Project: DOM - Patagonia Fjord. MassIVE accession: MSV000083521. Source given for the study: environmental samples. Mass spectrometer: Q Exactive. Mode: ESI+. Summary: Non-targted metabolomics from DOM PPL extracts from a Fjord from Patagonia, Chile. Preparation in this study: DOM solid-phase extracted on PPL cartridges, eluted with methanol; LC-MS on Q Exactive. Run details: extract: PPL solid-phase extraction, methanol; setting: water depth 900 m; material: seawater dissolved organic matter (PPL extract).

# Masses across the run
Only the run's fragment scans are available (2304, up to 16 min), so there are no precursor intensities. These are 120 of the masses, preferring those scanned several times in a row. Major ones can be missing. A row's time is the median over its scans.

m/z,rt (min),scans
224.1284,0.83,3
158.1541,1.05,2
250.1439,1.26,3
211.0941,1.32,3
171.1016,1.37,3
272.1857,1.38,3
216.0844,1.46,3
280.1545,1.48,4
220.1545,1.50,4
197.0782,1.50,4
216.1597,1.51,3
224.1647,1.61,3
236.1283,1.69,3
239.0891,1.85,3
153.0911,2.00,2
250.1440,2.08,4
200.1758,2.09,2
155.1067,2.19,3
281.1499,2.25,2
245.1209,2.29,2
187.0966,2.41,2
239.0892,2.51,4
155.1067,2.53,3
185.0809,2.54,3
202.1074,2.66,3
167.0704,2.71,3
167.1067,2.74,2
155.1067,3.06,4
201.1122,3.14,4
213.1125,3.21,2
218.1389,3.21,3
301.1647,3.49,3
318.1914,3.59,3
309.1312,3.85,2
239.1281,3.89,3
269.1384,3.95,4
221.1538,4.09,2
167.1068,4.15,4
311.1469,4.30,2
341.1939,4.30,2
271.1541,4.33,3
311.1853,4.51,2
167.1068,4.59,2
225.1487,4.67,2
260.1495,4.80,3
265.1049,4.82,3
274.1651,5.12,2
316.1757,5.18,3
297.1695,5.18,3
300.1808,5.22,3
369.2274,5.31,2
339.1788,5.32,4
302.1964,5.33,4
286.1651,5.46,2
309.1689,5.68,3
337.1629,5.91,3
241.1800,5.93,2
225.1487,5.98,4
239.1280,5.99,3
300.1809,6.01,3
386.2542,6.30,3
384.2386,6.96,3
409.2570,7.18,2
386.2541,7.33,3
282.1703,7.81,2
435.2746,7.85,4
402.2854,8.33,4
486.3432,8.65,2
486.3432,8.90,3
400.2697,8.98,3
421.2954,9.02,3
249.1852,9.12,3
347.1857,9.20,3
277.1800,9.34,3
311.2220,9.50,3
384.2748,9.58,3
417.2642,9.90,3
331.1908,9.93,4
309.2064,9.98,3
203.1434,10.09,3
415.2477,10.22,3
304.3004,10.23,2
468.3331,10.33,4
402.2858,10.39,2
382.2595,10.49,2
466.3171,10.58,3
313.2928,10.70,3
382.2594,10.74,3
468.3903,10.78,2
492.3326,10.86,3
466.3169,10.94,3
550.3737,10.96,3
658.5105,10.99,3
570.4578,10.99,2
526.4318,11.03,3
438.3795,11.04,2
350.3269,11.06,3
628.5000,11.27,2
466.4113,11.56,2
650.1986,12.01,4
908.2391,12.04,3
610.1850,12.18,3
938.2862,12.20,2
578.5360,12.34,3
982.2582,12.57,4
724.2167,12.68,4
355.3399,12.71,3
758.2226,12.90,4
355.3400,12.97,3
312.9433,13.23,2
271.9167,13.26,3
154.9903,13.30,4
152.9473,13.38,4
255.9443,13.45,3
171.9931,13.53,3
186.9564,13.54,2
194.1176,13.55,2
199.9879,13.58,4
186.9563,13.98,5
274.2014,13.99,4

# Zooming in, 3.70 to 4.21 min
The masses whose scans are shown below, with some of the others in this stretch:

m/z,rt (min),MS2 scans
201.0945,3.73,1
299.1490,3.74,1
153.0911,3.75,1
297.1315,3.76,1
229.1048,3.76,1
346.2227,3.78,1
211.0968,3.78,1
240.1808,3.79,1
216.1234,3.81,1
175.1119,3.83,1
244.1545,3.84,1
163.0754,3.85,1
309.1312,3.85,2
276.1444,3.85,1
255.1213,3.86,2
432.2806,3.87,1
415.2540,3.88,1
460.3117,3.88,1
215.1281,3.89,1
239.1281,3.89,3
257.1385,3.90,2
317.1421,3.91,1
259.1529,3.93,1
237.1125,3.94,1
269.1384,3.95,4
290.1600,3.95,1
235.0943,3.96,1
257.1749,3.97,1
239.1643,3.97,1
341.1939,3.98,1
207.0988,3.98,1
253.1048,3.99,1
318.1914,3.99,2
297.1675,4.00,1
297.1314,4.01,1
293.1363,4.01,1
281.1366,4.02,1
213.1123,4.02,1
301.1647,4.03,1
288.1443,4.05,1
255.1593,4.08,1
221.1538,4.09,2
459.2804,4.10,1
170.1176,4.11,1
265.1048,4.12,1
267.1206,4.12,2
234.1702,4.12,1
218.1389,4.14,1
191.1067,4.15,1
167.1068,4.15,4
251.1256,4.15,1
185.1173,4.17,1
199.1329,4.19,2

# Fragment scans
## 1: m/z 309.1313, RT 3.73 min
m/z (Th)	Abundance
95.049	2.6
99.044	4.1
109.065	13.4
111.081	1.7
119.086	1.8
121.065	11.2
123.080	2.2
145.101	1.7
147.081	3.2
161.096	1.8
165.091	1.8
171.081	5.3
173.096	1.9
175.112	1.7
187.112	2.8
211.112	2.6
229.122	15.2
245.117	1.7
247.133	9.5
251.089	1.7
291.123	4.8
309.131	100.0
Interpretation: Composition C14H22NaO6+; not identified further. This ion alone may not settle the call.

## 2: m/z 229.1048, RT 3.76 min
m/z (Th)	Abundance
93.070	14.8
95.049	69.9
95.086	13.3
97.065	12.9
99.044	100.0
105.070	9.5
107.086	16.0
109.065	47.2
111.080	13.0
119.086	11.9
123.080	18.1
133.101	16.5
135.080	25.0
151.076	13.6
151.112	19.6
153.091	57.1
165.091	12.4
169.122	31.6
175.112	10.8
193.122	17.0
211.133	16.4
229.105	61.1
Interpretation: Best ion formula, uncertain: C9H18NaO5+. This ion alone may not settle the call.

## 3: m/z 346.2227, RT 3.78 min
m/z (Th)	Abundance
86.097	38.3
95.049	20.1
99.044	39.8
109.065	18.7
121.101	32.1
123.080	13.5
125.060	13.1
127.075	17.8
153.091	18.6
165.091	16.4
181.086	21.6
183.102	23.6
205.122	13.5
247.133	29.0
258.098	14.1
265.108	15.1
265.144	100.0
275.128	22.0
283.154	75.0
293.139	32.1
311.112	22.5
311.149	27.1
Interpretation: Best ion formula, uncertain: C17H32NO6+.

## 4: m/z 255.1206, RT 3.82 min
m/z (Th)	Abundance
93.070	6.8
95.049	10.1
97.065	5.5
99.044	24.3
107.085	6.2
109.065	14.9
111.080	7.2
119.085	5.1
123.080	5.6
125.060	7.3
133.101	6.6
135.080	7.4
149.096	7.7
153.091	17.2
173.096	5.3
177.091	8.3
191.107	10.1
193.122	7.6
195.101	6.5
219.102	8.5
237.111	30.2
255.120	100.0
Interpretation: Best ion formula, uncertain: C11H20NaO5+. This ion alone may not settle the call.

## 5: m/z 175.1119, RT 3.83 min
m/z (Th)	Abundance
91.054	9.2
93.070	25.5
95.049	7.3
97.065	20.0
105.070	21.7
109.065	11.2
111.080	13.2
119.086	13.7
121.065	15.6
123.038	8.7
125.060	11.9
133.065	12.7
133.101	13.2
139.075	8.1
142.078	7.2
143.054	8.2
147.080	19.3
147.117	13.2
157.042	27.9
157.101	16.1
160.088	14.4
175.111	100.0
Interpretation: Fragment formulas: 157.101 C12H13+, 147.080 C10H11O+, 119.086 C9H11+, 105.070 C8H9+, 97.065 C6H9O+, 93.070 C7H9+. Composition C12H15O+; not identified further.

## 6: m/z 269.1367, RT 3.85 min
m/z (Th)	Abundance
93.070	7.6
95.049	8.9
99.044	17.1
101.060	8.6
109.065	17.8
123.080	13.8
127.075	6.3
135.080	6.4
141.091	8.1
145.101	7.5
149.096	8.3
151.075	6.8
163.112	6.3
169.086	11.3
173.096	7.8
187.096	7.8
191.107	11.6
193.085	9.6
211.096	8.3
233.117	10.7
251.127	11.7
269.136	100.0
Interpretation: Best ion formula, uncertain: C12H22NaO5+. This ion alone may not settle the call.

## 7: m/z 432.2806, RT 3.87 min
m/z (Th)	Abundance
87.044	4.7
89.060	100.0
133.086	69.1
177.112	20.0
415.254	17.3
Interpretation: Fragments: 415.254 C18H39O10+, 177.112 C8H17O4+, 89.060 C4H9O2+, 87.044 C4H7O2+. Likely Nonaethylene glycol, OCCOCCOCCOCCOCCOCCOCCOCCOCCO (C18H38O10, [M+NH4]+). Likely class: Organooxygen compounds.
Structure candidates for C18H38O10 [M+NH4]+, most likely first: 88% Nonaethylene glycol, OCCOCCOCCOCCOCCOCCOCCOCCOCCO | 12% something else

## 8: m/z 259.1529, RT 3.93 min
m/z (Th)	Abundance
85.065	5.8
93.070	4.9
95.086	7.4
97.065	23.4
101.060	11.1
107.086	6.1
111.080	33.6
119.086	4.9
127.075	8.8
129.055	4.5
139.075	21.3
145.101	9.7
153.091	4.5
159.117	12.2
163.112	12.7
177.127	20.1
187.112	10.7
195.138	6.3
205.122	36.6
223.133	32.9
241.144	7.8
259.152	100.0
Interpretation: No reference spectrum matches. No confident formula. Small ions: 159.117 C12H15+, 127.075 C7H11O2+, 111.080 C7H11O+, 101.060 C5H9O2+, 97.065 C6H9O+.

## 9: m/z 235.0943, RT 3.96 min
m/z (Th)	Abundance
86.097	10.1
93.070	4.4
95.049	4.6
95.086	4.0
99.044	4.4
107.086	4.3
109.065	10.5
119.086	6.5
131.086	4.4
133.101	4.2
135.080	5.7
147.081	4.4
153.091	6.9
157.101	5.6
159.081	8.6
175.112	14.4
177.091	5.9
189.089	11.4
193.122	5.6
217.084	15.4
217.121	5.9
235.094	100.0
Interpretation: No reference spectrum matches. No confident formula. Mass differences fit H2O to 217.084, CH2O2 to 189.089. Small ions: 119.086 C9H11+, 109.065 C7H9O+, 99.044 C5H7O2+, 95.049 C6H7O+, 86.097 C5H12N+. Often a marker: 86.097 (leucine or isoleucine immonium); isomers are possible.

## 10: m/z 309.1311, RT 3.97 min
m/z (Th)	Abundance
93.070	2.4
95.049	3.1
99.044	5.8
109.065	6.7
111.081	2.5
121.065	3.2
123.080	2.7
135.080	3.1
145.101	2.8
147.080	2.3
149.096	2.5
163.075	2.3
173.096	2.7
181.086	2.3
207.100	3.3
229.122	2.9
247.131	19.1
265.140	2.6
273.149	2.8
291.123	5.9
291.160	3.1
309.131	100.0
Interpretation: Assigned ions: 247.131 C13H20NaO3+, 109.065 C7H9O+, 99.044 C5H7O2+. C14H22NaO6+; most likely C14H22O6 as [M+Na]+. No structure assigned.

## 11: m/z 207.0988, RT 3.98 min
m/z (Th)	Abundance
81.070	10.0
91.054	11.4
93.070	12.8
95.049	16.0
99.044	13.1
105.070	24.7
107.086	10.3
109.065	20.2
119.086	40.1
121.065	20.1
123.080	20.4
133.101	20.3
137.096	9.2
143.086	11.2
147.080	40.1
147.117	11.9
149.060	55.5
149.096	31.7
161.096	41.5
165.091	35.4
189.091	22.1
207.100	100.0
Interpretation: Best ion formula, uncertain: C10H16NaO3+. This ion alone may not settle the call.

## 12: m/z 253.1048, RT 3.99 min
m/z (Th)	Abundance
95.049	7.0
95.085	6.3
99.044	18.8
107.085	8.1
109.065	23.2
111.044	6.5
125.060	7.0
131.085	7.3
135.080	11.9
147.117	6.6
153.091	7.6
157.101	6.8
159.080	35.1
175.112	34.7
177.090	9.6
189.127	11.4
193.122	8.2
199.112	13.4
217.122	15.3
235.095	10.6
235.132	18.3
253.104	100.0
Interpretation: Peaks explained: 159.080 C11H11O+, 109.065 C7H9O+, 99.044 C5H7O2+. Best ion formula, uncertain: C11H18NaO5+.

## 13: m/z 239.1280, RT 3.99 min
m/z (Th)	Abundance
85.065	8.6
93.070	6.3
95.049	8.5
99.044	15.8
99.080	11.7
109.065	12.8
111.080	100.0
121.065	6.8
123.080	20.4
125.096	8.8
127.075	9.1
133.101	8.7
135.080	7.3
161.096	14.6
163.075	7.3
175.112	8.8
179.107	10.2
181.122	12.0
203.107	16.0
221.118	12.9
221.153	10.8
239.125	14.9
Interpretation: C13H19O4+; most likely C13H18O4 as [M+H]+. No structure assigned. A better scan would help confirm this.

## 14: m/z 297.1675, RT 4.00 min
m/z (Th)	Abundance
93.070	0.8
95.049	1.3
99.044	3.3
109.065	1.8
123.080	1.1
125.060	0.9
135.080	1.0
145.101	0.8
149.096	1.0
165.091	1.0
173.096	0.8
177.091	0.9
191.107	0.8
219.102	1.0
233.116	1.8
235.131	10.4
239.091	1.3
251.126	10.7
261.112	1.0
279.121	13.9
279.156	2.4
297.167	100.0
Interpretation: Reads as inorganic or metal-containing ion. A better scan would help confirm this.

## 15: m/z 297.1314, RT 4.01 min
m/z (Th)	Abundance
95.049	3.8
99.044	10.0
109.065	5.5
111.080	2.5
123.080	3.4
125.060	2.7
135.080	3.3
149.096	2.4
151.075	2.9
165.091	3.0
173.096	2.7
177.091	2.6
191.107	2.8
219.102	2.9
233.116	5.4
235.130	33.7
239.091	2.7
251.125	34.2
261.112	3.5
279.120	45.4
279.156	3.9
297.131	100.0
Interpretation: Best ion formula, uncertain: C13H22NaO6+. This ion alone may not settle the call.

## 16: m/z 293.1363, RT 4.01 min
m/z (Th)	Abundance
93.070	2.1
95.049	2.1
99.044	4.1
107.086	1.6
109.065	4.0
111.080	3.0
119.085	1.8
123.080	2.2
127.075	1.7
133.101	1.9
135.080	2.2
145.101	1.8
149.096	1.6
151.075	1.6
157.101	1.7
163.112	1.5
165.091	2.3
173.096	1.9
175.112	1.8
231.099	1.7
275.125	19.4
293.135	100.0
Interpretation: Fragment formulas: 275.125 C14H20NaO4+, 99.044 C5H7O2+. Best ion formula, uncertain: C14H22NaO5+.

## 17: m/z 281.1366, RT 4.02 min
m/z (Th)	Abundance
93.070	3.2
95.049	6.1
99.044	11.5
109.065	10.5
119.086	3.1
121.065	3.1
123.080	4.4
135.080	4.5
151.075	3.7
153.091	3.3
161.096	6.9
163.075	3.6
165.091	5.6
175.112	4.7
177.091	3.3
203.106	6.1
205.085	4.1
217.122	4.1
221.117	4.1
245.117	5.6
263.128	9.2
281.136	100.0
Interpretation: Best ion formula, uncertain: C13H22NaO5+. This ion alone may not settle the call.

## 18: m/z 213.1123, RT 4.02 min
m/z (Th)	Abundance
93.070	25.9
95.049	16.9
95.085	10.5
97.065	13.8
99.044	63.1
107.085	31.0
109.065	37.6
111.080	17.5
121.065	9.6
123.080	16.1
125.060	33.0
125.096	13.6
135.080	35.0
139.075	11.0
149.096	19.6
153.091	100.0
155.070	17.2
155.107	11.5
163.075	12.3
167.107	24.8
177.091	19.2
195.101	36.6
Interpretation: Composition C11H17O4+; not identified further. A better scan would help confirm this.

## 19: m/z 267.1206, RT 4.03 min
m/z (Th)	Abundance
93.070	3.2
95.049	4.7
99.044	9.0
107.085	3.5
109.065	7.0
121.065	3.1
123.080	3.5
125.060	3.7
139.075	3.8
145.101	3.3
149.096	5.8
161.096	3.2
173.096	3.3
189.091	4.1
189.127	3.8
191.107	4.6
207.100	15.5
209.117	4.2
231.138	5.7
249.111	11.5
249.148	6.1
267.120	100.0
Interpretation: Assigned ions: 249.111 C12H18NaO4+, 207.100 C10H16NaO3+, 99.044 C5H7O2+. Best ion formula, uncertain: C12H20NaO5+.

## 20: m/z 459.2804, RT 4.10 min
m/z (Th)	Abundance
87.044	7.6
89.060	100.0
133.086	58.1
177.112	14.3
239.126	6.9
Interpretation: Assigned product ions: 177.112 C8H17O4+, 89.060 C4H9O2+, 87.044 C4H7O2+. Likely decaethylene glycol, OCCOCCOCCOCCOCCOCCOCCOCCOCCOCCO (C20H42O11, [M+H]+). Likely class: Organooxygen compounds.
Structure candidates for C20H42O11 [M+H]+, most likely first: 90% decaethylene glycol, OCCOCCOCCOCCOCCOCCOCCOCCOCCOCCO | 10% something else

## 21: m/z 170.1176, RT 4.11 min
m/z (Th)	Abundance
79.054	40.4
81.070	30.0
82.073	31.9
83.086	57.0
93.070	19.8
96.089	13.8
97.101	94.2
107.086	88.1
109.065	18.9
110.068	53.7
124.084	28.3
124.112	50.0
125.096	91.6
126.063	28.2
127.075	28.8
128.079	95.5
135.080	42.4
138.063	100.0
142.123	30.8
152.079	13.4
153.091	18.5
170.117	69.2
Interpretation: Fragments: 124.112 C8H14N+, 107.086 C8H11+, 97.101 C7H13+, 83.086 C6H11+. Composition C9H16NO2+; not identified further.
Structure candidates for C9H17NO3 [M+H-H2O]+, most likely first: 10% 9-amino-9-oxononanoic acid, NC(=O)CCCCCCCC(=O)O | 90% something else

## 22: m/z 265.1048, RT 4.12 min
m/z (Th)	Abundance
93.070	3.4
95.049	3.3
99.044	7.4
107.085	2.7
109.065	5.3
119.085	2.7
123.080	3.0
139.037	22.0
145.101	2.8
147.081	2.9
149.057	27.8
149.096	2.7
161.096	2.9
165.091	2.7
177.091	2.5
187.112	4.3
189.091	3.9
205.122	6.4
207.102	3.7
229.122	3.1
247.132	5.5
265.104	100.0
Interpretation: Assigned product ions: 149.057 C7H10NaO2+, 139.037 C5H8NaO3+. C12H18NaO5+; most likely C12H18O5 as [M+Na]+. No structure assigned.

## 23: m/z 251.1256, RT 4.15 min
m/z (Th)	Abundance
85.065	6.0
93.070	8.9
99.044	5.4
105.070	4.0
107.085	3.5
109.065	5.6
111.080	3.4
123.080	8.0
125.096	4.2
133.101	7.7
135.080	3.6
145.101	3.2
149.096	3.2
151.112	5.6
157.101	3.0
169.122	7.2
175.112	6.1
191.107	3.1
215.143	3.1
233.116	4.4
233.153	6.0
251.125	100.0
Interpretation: Assigned ions: 175.112 C12H15O+, 169.122 C10H17O2+, 151.112 C10H15O+, 109.065 C7H9O+, 93.070 C7H9+, 85.065 C5H9O+. C12H20NaO4+; most likely C12H20O4 as [M+Na]+. No structure assigned.

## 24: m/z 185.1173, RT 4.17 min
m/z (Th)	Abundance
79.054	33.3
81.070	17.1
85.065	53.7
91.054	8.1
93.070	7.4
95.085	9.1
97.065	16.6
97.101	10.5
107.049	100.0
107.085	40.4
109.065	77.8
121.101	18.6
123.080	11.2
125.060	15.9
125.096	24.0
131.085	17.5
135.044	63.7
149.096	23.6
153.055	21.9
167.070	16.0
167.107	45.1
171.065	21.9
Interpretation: Fragments: 167.107 C10H15O2+, 109.065 C7H9O+, 107.049 C7H7O+, 85.065 C5H9O+. C10H17O3+; most likely C10H16O3 as [M+H]+. No structure assigned.

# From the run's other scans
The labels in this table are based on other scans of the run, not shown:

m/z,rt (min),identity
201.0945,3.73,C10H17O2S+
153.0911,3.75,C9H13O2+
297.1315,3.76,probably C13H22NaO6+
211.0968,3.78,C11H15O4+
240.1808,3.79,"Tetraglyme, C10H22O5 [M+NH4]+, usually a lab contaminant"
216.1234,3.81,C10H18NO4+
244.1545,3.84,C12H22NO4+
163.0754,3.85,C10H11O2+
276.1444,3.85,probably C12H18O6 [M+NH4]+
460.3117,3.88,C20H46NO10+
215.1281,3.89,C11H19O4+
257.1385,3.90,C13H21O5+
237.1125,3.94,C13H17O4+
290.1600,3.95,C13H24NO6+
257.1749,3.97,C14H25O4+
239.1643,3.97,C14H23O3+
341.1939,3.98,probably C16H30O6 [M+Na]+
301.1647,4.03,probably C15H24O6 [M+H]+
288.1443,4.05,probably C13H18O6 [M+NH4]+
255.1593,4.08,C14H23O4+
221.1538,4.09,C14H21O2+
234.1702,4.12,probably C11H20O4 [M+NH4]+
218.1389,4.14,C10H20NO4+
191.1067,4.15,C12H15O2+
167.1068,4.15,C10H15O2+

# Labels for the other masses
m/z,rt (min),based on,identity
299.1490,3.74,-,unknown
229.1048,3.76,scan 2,tentatively C9H18NaO5+
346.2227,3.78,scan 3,tentatively C17H32NO6+
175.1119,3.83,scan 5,C12H15O+
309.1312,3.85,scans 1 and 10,probably C14H22O6 [M+Na]+
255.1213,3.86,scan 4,tentatively C11H20NaO5+
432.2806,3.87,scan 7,"likely Nonaethylene glycol, C18H38O10 [M+NH4]+, usually a lab contaminant"
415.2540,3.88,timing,"probably [M+H]+ of the molecule that gives 432.2806 (likely Nonaethylene glycol), usually a lab contaminant"
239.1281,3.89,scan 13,probably C13H18O4 [M+H]+
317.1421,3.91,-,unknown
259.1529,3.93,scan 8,unknown
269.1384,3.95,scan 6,tentatively C12H22NaO5+
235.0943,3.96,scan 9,unknown
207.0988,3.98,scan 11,tentatively C10H16NaO3+
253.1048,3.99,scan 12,tentatively C11H18NaO5+
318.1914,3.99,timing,probably [M+NH4]+ of the molecule that gives 301.1647 (C15H24O6)
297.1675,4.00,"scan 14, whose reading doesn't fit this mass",unknown
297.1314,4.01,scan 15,tentatively C13H22NaO6+
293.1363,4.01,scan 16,tentatively C14H22NaO5+
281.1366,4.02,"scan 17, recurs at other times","tentatively C13H22NaO5+ (perhaps background, or a peak's tail)"
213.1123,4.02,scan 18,probably C11H17O4+
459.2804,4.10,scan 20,"likely decaethylene glycol, C20H42O11 [M+H]+, usually a lab contaminant"
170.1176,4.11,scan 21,C9H16NO2+
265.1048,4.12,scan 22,probably C12H18O5 [M+Na]+
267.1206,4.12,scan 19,tentatively C12H20NaO5+
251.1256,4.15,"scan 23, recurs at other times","probably C12H20O4 [M+Na]+ (perhaps background, or a peak's tail)"
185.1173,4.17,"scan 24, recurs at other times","probably C10H16O3 [M+H]+ (perhaps background, or a peak's tail)"
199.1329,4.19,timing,probably [M+H-H2O]+ of the molecule that gives 234.1702 (C11H20O4)

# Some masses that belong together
- At 3.87 min, 2 masses probably come from one molecule, likely Nonaethylene glycol (C18H38O10), usually a lab contaminant: 432.2806 [M+NH4]+ and 415.2540 [M+H]+.
- At 4.03 min, 2 masses probably come from one molecule, C15H24O6: 301.1647 [M+H]+ and 318.1914 [M+NH4]+.
- At 4.12 min, 2 masses probably come from one molecule, C11H20O4: 234.1702 [M+NH4]+ and 199.1329 [M+H-H2O]+.